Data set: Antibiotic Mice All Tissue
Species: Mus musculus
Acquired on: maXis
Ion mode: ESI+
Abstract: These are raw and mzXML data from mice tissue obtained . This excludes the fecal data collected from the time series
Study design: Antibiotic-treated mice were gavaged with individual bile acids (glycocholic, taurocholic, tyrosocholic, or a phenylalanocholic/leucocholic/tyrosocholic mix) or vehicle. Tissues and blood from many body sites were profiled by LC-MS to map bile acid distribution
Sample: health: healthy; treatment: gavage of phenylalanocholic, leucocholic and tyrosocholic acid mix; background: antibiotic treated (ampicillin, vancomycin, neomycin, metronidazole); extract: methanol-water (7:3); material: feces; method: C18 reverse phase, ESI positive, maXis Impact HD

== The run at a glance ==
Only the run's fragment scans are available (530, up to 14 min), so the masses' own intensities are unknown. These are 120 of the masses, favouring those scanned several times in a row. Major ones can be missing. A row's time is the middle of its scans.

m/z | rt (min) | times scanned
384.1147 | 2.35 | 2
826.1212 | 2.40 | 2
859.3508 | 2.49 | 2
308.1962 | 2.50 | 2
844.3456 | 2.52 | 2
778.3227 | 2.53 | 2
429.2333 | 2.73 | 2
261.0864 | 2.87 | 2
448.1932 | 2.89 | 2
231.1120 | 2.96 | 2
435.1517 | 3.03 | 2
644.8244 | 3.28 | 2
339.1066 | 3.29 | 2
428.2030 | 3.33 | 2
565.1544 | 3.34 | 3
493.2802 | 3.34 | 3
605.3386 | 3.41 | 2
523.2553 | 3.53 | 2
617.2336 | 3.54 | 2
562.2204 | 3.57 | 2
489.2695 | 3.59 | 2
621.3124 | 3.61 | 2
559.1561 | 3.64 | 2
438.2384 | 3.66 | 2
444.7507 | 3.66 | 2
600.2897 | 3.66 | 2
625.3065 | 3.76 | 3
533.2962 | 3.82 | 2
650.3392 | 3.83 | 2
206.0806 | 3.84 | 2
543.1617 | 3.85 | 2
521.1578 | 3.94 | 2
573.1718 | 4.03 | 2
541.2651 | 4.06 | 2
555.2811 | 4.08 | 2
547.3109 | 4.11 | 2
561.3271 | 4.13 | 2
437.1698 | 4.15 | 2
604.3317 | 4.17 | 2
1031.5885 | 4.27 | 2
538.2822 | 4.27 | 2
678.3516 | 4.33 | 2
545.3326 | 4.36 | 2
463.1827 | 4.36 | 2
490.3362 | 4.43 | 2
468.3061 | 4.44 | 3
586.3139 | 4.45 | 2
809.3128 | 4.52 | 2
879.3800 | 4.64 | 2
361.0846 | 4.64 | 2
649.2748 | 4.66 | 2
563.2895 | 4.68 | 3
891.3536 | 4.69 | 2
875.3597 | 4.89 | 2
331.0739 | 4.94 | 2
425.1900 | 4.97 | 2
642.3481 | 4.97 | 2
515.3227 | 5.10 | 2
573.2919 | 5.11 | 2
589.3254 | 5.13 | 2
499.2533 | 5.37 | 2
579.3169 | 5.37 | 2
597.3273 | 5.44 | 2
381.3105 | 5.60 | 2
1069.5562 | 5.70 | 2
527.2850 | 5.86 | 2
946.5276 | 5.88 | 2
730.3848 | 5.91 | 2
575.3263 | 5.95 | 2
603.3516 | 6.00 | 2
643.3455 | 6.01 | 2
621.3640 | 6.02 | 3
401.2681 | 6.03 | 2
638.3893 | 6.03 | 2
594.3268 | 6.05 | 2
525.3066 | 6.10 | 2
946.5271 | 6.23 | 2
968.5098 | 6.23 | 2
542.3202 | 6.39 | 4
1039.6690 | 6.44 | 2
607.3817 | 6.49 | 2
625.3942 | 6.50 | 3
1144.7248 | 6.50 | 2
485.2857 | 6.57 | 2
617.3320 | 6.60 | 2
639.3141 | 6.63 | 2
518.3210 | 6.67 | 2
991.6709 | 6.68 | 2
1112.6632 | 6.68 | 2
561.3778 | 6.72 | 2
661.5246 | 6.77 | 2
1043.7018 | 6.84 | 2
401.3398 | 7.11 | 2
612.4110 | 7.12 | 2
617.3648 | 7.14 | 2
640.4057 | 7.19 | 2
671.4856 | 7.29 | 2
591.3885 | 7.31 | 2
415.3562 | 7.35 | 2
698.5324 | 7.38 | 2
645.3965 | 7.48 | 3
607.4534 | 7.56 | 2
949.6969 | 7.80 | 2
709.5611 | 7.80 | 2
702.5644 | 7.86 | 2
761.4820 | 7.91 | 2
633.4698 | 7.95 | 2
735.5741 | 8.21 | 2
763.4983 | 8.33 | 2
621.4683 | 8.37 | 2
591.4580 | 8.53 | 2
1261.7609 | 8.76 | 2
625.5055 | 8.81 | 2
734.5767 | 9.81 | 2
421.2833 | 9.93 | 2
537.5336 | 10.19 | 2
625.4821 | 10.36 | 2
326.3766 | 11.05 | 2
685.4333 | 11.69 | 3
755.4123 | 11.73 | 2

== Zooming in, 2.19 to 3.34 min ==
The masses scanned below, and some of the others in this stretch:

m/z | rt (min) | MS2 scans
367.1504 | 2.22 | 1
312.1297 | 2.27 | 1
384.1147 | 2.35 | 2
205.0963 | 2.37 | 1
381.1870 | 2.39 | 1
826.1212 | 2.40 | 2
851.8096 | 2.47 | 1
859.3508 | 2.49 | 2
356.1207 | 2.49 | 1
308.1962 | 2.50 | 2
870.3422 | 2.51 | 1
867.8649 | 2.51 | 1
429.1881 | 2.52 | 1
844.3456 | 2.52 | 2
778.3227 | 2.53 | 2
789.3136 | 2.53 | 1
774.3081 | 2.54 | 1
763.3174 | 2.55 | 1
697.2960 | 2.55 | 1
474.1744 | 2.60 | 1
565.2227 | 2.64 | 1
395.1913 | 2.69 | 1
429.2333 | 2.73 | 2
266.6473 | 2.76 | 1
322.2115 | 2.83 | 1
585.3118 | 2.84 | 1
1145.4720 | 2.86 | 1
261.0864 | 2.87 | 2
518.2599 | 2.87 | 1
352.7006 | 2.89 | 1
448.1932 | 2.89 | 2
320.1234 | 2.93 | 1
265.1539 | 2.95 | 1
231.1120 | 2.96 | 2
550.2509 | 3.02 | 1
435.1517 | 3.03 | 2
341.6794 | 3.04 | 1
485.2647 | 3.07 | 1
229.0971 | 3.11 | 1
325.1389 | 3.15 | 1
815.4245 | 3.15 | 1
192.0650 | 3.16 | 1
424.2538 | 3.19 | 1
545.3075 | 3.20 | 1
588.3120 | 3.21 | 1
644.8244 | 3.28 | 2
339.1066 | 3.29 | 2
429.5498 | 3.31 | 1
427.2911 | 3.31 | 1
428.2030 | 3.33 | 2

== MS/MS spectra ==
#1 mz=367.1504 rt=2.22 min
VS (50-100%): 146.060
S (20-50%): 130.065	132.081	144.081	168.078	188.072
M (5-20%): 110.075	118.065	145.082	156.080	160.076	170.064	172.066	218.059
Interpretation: [M+H]+ of C17H22N2O7; probably 1-beta-D-Glucopyranosyl-L-tryptophan, NC(Cc1cn(C2OC(CO)C(O)C(O)C2O)c2ccccc12)C(=O)O or a near isomer. Confidence 0.81. Likely class: Nucleoside and nucleotide analogues.
Possible structures for C17H22N2O7 [M+H]+ (probability):
  0.32 1-beta-D-Glucopyranosyl-L-tryptophan, NC(Cc1cn(C2OC(CO)C(O)C(O)C2O)c2ccccc12)C(=O)O
  0.25 Tryptophan 2-C-mannoside, NC(Cc1c(C2OC(CO)C(O)C(O)C2O)[nH]c2ccccc12)C(=O)O
  0.05 NC(Cc1c[nH]c2ccccc12)C(=O)OC1C(O)OC(CO)C(O)C1O
  0.03 O=C(O)C(Cc1c[nH]c2ccccc12)NC1OC(CO)C(O)C(O)C1O
  0.35 other
Peak assignments:
  118.065 C8H8N+
  130.065 C9H8N+
  132.081 C9H10N+
  144.081 C10H10N+
  146.060 C9H8NO+
  156.080 C11H10N+
  160.076 C10H10NO+
  168.078 C9H12O3+•
  218.059 C15H8NO+

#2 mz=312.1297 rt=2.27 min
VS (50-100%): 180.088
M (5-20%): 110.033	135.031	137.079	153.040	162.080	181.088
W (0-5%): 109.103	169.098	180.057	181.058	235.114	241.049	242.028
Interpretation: Likely N2,N2-Dimethylguanosine, CN(C)c1nc2c(ncn2C2OC(CO)C(O)C2O)c(=O)[nH]1 (C12H17N5O5, [M+H]+). Confidence 0.85.
Possible structures for C12H17N5O5 [M+H]+ (probability):
  0.85 N2,N2-Dimethylguanosine, CN(C)c1nc2c(ncn2C2OC(CO)C(O)C2O)c(=O)[nH]1
  0.15 other
Peak assignments:
  135.031 C7H5NO2+•
  153.040 C5H5N4O2+
  180.088 C7H10N5O+ (piece *n1cnc2c(=O)[nH]c(N(C)C)nc21)

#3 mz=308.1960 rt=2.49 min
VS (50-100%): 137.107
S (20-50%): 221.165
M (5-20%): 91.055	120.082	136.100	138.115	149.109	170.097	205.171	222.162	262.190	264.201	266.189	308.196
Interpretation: Ion C16H26N3O3+, likely [M+H]+ of C16H25N3O3; structure open. Confidence 0.80.
Peak assignments:
  91.055 C7H7+
  136.100 C8H12N2+•
  137.107 C8H13N2+
  205.171 C13H21N2+
  221.165 C13H21N2O+ (loss of C3H5NO2)
  262.190 C15H24N3O+ (loss of CH2O2)
  308.196 C16H26N3O3+ precursor

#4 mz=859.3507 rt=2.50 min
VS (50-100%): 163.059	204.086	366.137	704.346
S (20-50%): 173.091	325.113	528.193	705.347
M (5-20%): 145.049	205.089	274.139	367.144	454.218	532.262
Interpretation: Small ions: 173.091 C7H13N2O3+.

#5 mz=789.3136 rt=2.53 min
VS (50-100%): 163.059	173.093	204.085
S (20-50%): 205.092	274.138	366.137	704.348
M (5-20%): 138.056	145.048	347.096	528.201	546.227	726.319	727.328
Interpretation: Best ion formula, uncertain: C31H53N2O21+. A better scan would help confirm this.

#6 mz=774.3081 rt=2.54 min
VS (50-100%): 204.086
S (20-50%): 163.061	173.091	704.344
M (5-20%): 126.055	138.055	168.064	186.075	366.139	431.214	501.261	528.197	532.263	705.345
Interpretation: Small ions: 173.091 C7H13N2O3+, 138.055 C7H8NO2+, 126.055 C6H8NO2+.

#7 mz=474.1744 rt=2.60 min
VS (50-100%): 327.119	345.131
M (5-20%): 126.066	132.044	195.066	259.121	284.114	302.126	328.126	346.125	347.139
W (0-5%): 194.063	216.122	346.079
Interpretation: Best ion formula, uncertain: C20H24N7O7+. A better scan would help confirm this. Confidence 0.62.
Possible structures for C20H23N7O7 [M+H]+ (probability):
  0.40 Folinic acid, Nc1nc(=O)c2c([nH]1)NCC(CNc1ccc(C(=O)NC(CCC(=O)O)C(=O)O)cc1)N2C=O
  0.03 CN1C(=O)c2nc(N)nc(=O)n2CC1CNc1ccc(C(=O)NC(CCC(=O)O)C(=O)O)cc1
  0.57 other
Peak assignments:
  126.066 C5H8N3O+
  132.044 C8H6NO+
  195.066 C11H7N4+
  216.122 C10H18NO4+
  284.114 C14H14N5O2+
  345.131 C15H17N6O4+
  346.125 C14H16N7O4+

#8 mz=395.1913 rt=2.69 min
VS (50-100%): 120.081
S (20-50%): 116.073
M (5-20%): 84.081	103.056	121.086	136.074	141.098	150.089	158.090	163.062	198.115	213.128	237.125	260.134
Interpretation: Small ions: 120.081 C8H10N+, 84.081 C5H10N+. Often a marker: 120.081 (phenylalanine immonium); isomers are possible.

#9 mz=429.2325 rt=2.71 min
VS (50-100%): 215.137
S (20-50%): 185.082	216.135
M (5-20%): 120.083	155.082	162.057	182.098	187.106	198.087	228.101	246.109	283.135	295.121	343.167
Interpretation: The ion is C19H33N4O7+. A better scan would help confirm this.

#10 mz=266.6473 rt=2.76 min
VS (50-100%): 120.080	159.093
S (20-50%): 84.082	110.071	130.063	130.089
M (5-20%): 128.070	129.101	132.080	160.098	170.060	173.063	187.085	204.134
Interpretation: Unknown.

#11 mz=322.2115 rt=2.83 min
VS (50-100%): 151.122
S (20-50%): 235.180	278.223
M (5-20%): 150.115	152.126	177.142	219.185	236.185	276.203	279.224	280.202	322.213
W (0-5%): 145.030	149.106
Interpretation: Ion C17H28N3O3+, likely [M+H]+ of C17H27N3O3; structure open. A better scan would help confirm this. Confidence 0.75.
Peak assignments:
  149.106 C9H13N2+
  151.122 C9H15N2+
  219.185 C14H23N2+
  235.180 C14H23N2O+ (loss of C3H5NO2)
  278.223 C16H28N3O+ (loss of CO2)
  280.202 C15H26N3O2+ (loss of C2H2O)
  322.213 C17H28N3O3+ precursor

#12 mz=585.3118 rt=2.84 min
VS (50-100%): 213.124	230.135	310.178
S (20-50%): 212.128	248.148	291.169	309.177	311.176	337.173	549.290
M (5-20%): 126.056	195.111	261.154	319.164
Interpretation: Ion C27H45N4O10+, likely [M+H]+ of C27H44N4O10; structure open. Confidence 0.91. Likely class: Carboxylic acids and derivatives.
Possible structures for C27H44N4O10 [M+H]+ (probability):
  0.15 CC(C)CC(NCC(=O)C(O)C(O)C(O)CO)C(=O)N1CCCC1C(=O)N1CCCC1C(=O)N1CCCC1C(=O)O (in silico)
  0.05 CCC(C)C(NCC(=O)C(O)C(O)C(O)CO)C(=O)N1CCCC1C(=O)N1CCCC1C(=O)N1CCCC1C(=O)O (in silico)
  0.80 other
Peak assignments:
  212.128 C11H18NO3+
  213.124 C10H17N2O3+
  248.148 C11H22NO5+
  261.154 C10H21N4O4+
  291.169 C16H23N2O3+
  309.177 C11H25N4O6+
  311.176 C19H23N2O2+
  319.164 C17H23N2O4+
  549.290 C27H41N4O8+ (loss of 2 H2O)

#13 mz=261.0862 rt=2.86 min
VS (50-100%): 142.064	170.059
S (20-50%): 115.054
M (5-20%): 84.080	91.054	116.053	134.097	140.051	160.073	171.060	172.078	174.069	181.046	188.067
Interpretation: Best ion formula, uncertain: C13H13N2O4+. Confidence 0.56.
Possible structures for C13H12N2O4 [M+H]+ (probability):
  0.15 O=C(O)C1Cc2c([nH]c3ccccc23)C(C(=O)O)N1
  0.85 other
Peak assignments:
  91.054 C7H7+
  115.054 C9H7+
  142.064 C10H8N+
  170.059 C11H8NO+ (loss of C2H5NO3)

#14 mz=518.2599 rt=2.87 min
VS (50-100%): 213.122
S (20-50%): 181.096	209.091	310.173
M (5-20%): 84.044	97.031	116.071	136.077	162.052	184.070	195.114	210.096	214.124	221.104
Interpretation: Small ions: 116.071 C5H10NO2+, 84.044 C4H6NO+.

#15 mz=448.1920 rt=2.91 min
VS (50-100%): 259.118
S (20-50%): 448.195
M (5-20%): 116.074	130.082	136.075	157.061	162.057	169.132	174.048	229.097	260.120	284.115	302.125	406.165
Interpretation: Tentatively NC1=NC2NCC(CNc3ccc(C(=O)NC(CCC(=O)O)C(=O)O)cc3)NC2C(=O)N1 (C19H25N7O6, [M+H]+). A better scan would help confirm this. Confidence 0.53.
Possible structures for C19H25N7O6 [M+H]+ (probability):
  0.53 NC1=NC2NCC(CNc3ccc(C(=O)NC(CCC(=O)O)C(=O)O)cc3)NC2C(=O)N1
  0.47 other
Peak assignments:
  136.075 C8H10NO+
  157.061 C6H9N2O3+
  229.097 C13H13N2O2+
  302.125 C14H16N5O3+
  448.195 C19H26N7O6+ precursor

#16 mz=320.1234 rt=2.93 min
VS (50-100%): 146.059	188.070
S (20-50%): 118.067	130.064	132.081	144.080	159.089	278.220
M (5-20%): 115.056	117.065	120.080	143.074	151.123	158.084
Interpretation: [M+H]+ of C15H17N3O5; a weak lead is O=C(CCC(=O)NC(Cc1c[nH]c2ccccc12)C(=O)O)NO or something close to it. Confidence 0.51. Likely class: Carboxylic acids and derivatives.
Peak assignments:
  117.065 C4H9N2O2+
  120.080 C8H10N+
  130.064 C9H8N+
  144.080 C10H10N+
  146.059 C9H8NO+
  151.123 C9H15N2+
  158.084 C10H10N2+•
  188.070 C11H10NO2+

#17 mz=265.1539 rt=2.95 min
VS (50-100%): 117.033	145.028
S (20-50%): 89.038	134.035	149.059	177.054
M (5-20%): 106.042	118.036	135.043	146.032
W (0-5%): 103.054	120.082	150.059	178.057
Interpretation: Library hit: Feruloylputrescine; C14H20N2O3; [M+H]+; COc1cc(C=CC(=O)NCCCCN)ccc1O.
Peak assignments:
  89.038 C7H5+
  103.054 C8H7+
  117.033 C8H5O+
  134.035 C8H6O2+•
  135.043 C8H7O2+
  145.028 C9H5O2+
  149.059 C9H9O2+ (piece *C=Cc1ccc(O)c(OC)c1)
  177.054 C10H9O3+ feruloyl acylium

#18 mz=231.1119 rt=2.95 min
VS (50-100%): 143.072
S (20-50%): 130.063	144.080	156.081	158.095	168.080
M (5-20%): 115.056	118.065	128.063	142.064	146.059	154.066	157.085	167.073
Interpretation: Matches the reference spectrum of Tetrahydroharman-3-carboxylic acid. Formula C13H14N2O2, ion [M+H]+, structure c1ccc2[nH]c3c(c2c1)CC(C(=O)O)NC3C. Belongs to Alkaloids and derivatives / Harmala alkaloids.
Peak assignments:
  118.065 C8H8N+
  142.064 C10H8N+ (loss of C3H7NO2)
  143.072 C10H9N+•
  144.080 C10H10N+ (loss of C3H5NO2)
  146.059 C9H8NO+ (loss of C4H7NO)
  154.066 C11H8N+ (loss of C2H7NO2)
  156.081 C11H10N+ (loss of C2H5NO2)
  158.095 C11H12N+ (loss of C2H3NO2)
  167.073 C12H9N+•
  168.080 C12H10N+ (loss of CH5NO2)

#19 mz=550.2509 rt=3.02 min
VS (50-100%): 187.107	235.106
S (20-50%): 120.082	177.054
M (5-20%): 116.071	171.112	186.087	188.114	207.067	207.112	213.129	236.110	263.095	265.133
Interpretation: Ion C25H36N5O9+, likely [M+H]+ of C25H35N5O9; structure open. Confidence 0.87. Likely class: Polypeptides. A better scan would help confirm this.
Possible structures for C25H35N5O9 [M+H]+ (probability):
  0.17 CC(NC(=O)C1CCCN1C(=O)C(NC(=O)C(Cc1ccccc1)NC(=O)C(N)CC(=O)O)C(C)O)C(=O)O (in silico)
  0.83 other
Peak assignments:
  116.071 C5H10NO2+
  171.112 C8H15N2O2+
  177.054 C10H9O3+
  186.087 C7H12N3O3+
  187.107 C8H15N2O3+
  188.114 C6H14N5O2+
  207.067 C14H9NO+•
  207.112 C11H15N2O2+
  235.106 C10H13N5O2+•
  265.133 C17H17N2O+

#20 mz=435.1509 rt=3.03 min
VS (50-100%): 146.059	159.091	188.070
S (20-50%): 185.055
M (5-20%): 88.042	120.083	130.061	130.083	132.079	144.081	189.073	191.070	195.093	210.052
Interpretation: Best ion formula, uncertain: C19H23N4O8+. Confidence 0.56.
Possible structures for C19H22N4O8 [M+H]+ (probability):
  0.35 NC(CC(=O)O)C(=O)NC(CC(=O)O)C(=O)NC(Cc1c[nH]c2ccccc12)C(=O)O
  0.65 other
Peak assignments:
  130.061 C4H8N3O2+
  144.081 C10H10N+
  146.059 C9H8NO+
  159.091 C10H11N2+
  185.055 C7H9N2O4+
  188.070 C11H10NO2+
  191.070 C11H11O3+

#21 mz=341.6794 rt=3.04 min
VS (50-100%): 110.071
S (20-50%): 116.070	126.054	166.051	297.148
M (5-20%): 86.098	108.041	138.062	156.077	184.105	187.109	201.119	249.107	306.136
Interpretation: Small ions: 116.070 C5H10NO2+.

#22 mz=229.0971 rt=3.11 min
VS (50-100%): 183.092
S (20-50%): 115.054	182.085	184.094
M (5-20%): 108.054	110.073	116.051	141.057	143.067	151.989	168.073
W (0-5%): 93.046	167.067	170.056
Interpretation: Ion C13H13N2O2+, likely [M+H]+ of C13H12N2O2; structure open. A better scan would help confirm this. Confidence 0.84.
Possible structures for C13H12N2O2 [M+H]+ (probability):
  0.32 CC1=NC(C(=O)O)Cc2c1[nH]c1ccccc21
  0.04 CC1=NCC(C(=O)O)c2c1[nH]c1ccccc21
  0.64 other
Peak assignments:
  115.054 C9H7+
  183.092 C12H11N2+ (loss of CH2O2)

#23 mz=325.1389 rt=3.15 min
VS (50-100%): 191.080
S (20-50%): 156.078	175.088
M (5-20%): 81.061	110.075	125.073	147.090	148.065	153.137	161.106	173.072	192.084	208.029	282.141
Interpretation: Best ion formula, uncertain: C15H21N2O6+. Confidence 0.54.
Possible structures for C15H20N2O6 [M+H]+ (probability):
  0.12 Cc1cc2[nH]c(=O)c(=O)n(C(O)C(O)C(O)CCO)c2cc1C (in silico)
  0.06 Quinoxalinedione + 2Methyl +, Cc1cc2[nH]c(=O)c(=O)n(CC(O)C(O)C(O)CO)c2cc1C
  0.82 other
Peak assignments:
  147.090 C9H11N2+
  161.106 C10H13N2+
  173.072 C10H9N2O+
  191.080 C10H11N2O2+

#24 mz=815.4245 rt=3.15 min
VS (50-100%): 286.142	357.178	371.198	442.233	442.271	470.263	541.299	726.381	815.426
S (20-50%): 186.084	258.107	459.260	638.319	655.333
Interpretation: Best ion formula, uncertain: C34H59N10O13+. Confidence 0.69.
Peak assignments:
  258.107 C10H16N3O5+
  815.426 C34H59N10O13+ precursor

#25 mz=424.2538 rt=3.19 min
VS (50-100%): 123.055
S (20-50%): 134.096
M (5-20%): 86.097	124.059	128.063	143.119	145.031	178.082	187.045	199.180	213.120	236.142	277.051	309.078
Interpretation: Small ions: 134.096 C9H12N+, 123.055 C6H7N2O+, 86.097 C5H12N+. Often a marker: 86.097 (leucine or isoleucine immonium); isomers are possible.

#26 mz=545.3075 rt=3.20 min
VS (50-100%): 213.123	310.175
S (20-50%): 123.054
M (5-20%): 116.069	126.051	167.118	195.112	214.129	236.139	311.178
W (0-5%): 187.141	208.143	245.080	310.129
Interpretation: Ion C27H41N6O6+, likely [M+H]+ of C27H40N6O6; structure open. Confidence 0.76.
Peak assignments:
  123.054 C6H7N2O+
  167.118 C9H15N2O+
  195.112 C10H15N2O2+
  213.123 C10H17N2O3+
  214.129 C8H16N5O2+
  236.139 C12H18N3O2+
  310.175 C15H24N3O4+

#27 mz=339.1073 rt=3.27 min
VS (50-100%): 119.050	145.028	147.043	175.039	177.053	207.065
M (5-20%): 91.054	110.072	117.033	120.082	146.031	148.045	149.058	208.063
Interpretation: Precursor loses C5H8O4 to 207.065. Small ions: 91.054 C7H7+.

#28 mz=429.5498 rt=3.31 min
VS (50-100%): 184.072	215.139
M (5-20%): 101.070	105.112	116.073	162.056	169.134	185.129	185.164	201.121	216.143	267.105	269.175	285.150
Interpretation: Small ions: 169.134 C9H17N2O+, 101.070 C4H9N2O+.

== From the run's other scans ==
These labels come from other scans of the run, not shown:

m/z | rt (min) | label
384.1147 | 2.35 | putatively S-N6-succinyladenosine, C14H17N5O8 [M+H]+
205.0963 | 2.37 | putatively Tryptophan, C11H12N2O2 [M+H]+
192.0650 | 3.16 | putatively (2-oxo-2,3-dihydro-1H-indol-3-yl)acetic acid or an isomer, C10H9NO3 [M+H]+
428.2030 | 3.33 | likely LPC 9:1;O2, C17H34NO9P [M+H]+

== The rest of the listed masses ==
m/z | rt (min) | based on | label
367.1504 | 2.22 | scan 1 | likely 1-beta-D-Glucopyranosyl-L-tryptophan or an isomer, C17H22N2O7 [M+H]+
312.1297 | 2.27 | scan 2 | likely N2,N2-Dimethylguanosine, C12H17N5O5 [M+H]+
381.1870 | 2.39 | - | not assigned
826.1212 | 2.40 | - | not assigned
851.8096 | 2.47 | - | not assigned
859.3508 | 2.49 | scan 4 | not assigned
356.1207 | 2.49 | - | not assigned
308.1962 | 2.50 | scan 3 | probably C16H25N3O3 [M+H]+
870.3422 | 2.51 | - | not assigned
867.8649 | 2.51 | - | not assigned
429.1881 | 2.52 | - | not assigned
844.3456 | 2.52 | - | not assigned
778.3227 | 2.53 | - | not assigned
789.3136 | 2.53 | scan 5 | tentatively C31H53N2O21+
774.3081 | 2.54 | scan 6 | not assigned
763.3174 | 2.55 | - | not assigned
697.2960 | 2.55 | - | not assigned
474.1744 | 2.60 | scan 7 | tentatively C20H24N7O7+
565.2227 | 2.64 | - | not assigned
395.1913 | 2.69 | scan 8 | not assigned
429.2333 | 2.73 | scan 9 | probably C19H33N4O7+
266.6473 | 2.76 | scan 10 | not assigned
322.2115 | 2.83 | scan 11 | probably C17H27N3O3 [M+H]+
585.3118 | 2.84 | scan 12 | probably C27H44N4O10 [M+H]+
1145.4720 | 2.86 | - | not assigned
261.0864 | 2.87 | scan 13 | tentatively C13H13N2O4+
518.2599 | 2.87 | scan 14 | not assigned
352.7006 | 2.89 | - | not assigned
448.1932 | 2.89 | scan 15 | tentatively NC1=NC2NCC(CNc3ccc(C(=O)NC(CCC(=O)O)C(=O)O)cc3)NC2C(=O)N1, C19H25N7O6 [M+H]+
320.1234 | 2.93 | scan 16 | tentatively O=C(CCC(=O)NC(Cc1c[nH]c2ccccc12)C(=O)O)NO or an isomer, C15H17N3O5 [M+H]+
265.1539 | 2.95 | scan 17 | putatively Feruloylputrescine, C14H20N2O3 [M+H]+
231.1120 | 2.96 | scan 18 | putatively Tetrahydroharman-3-carboxylic acid, C13H14N2O2 [M+H]+
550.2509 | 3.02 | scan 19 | probably C25H35N5O9 [M+H]+
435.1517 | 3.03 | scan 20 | tentatively C19H23N4O8+
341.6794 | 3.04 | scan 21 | not assigned
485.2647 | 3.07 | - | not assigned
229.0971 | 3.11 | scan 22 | probably C13H12N2O2 [M+H]+
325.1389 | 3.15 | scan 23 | tentatively C15H21N2O6+
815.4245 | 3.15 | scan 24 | tentatively C34H59N10O13+
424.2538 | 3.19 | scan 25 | not assigned
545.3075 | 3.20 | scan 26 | probably C27H40N6O6 [M+H]+
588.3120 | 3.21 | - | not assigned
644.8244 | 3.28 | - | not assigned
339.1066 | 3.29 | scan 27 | not assigned
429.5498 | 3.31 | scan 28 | not assigned
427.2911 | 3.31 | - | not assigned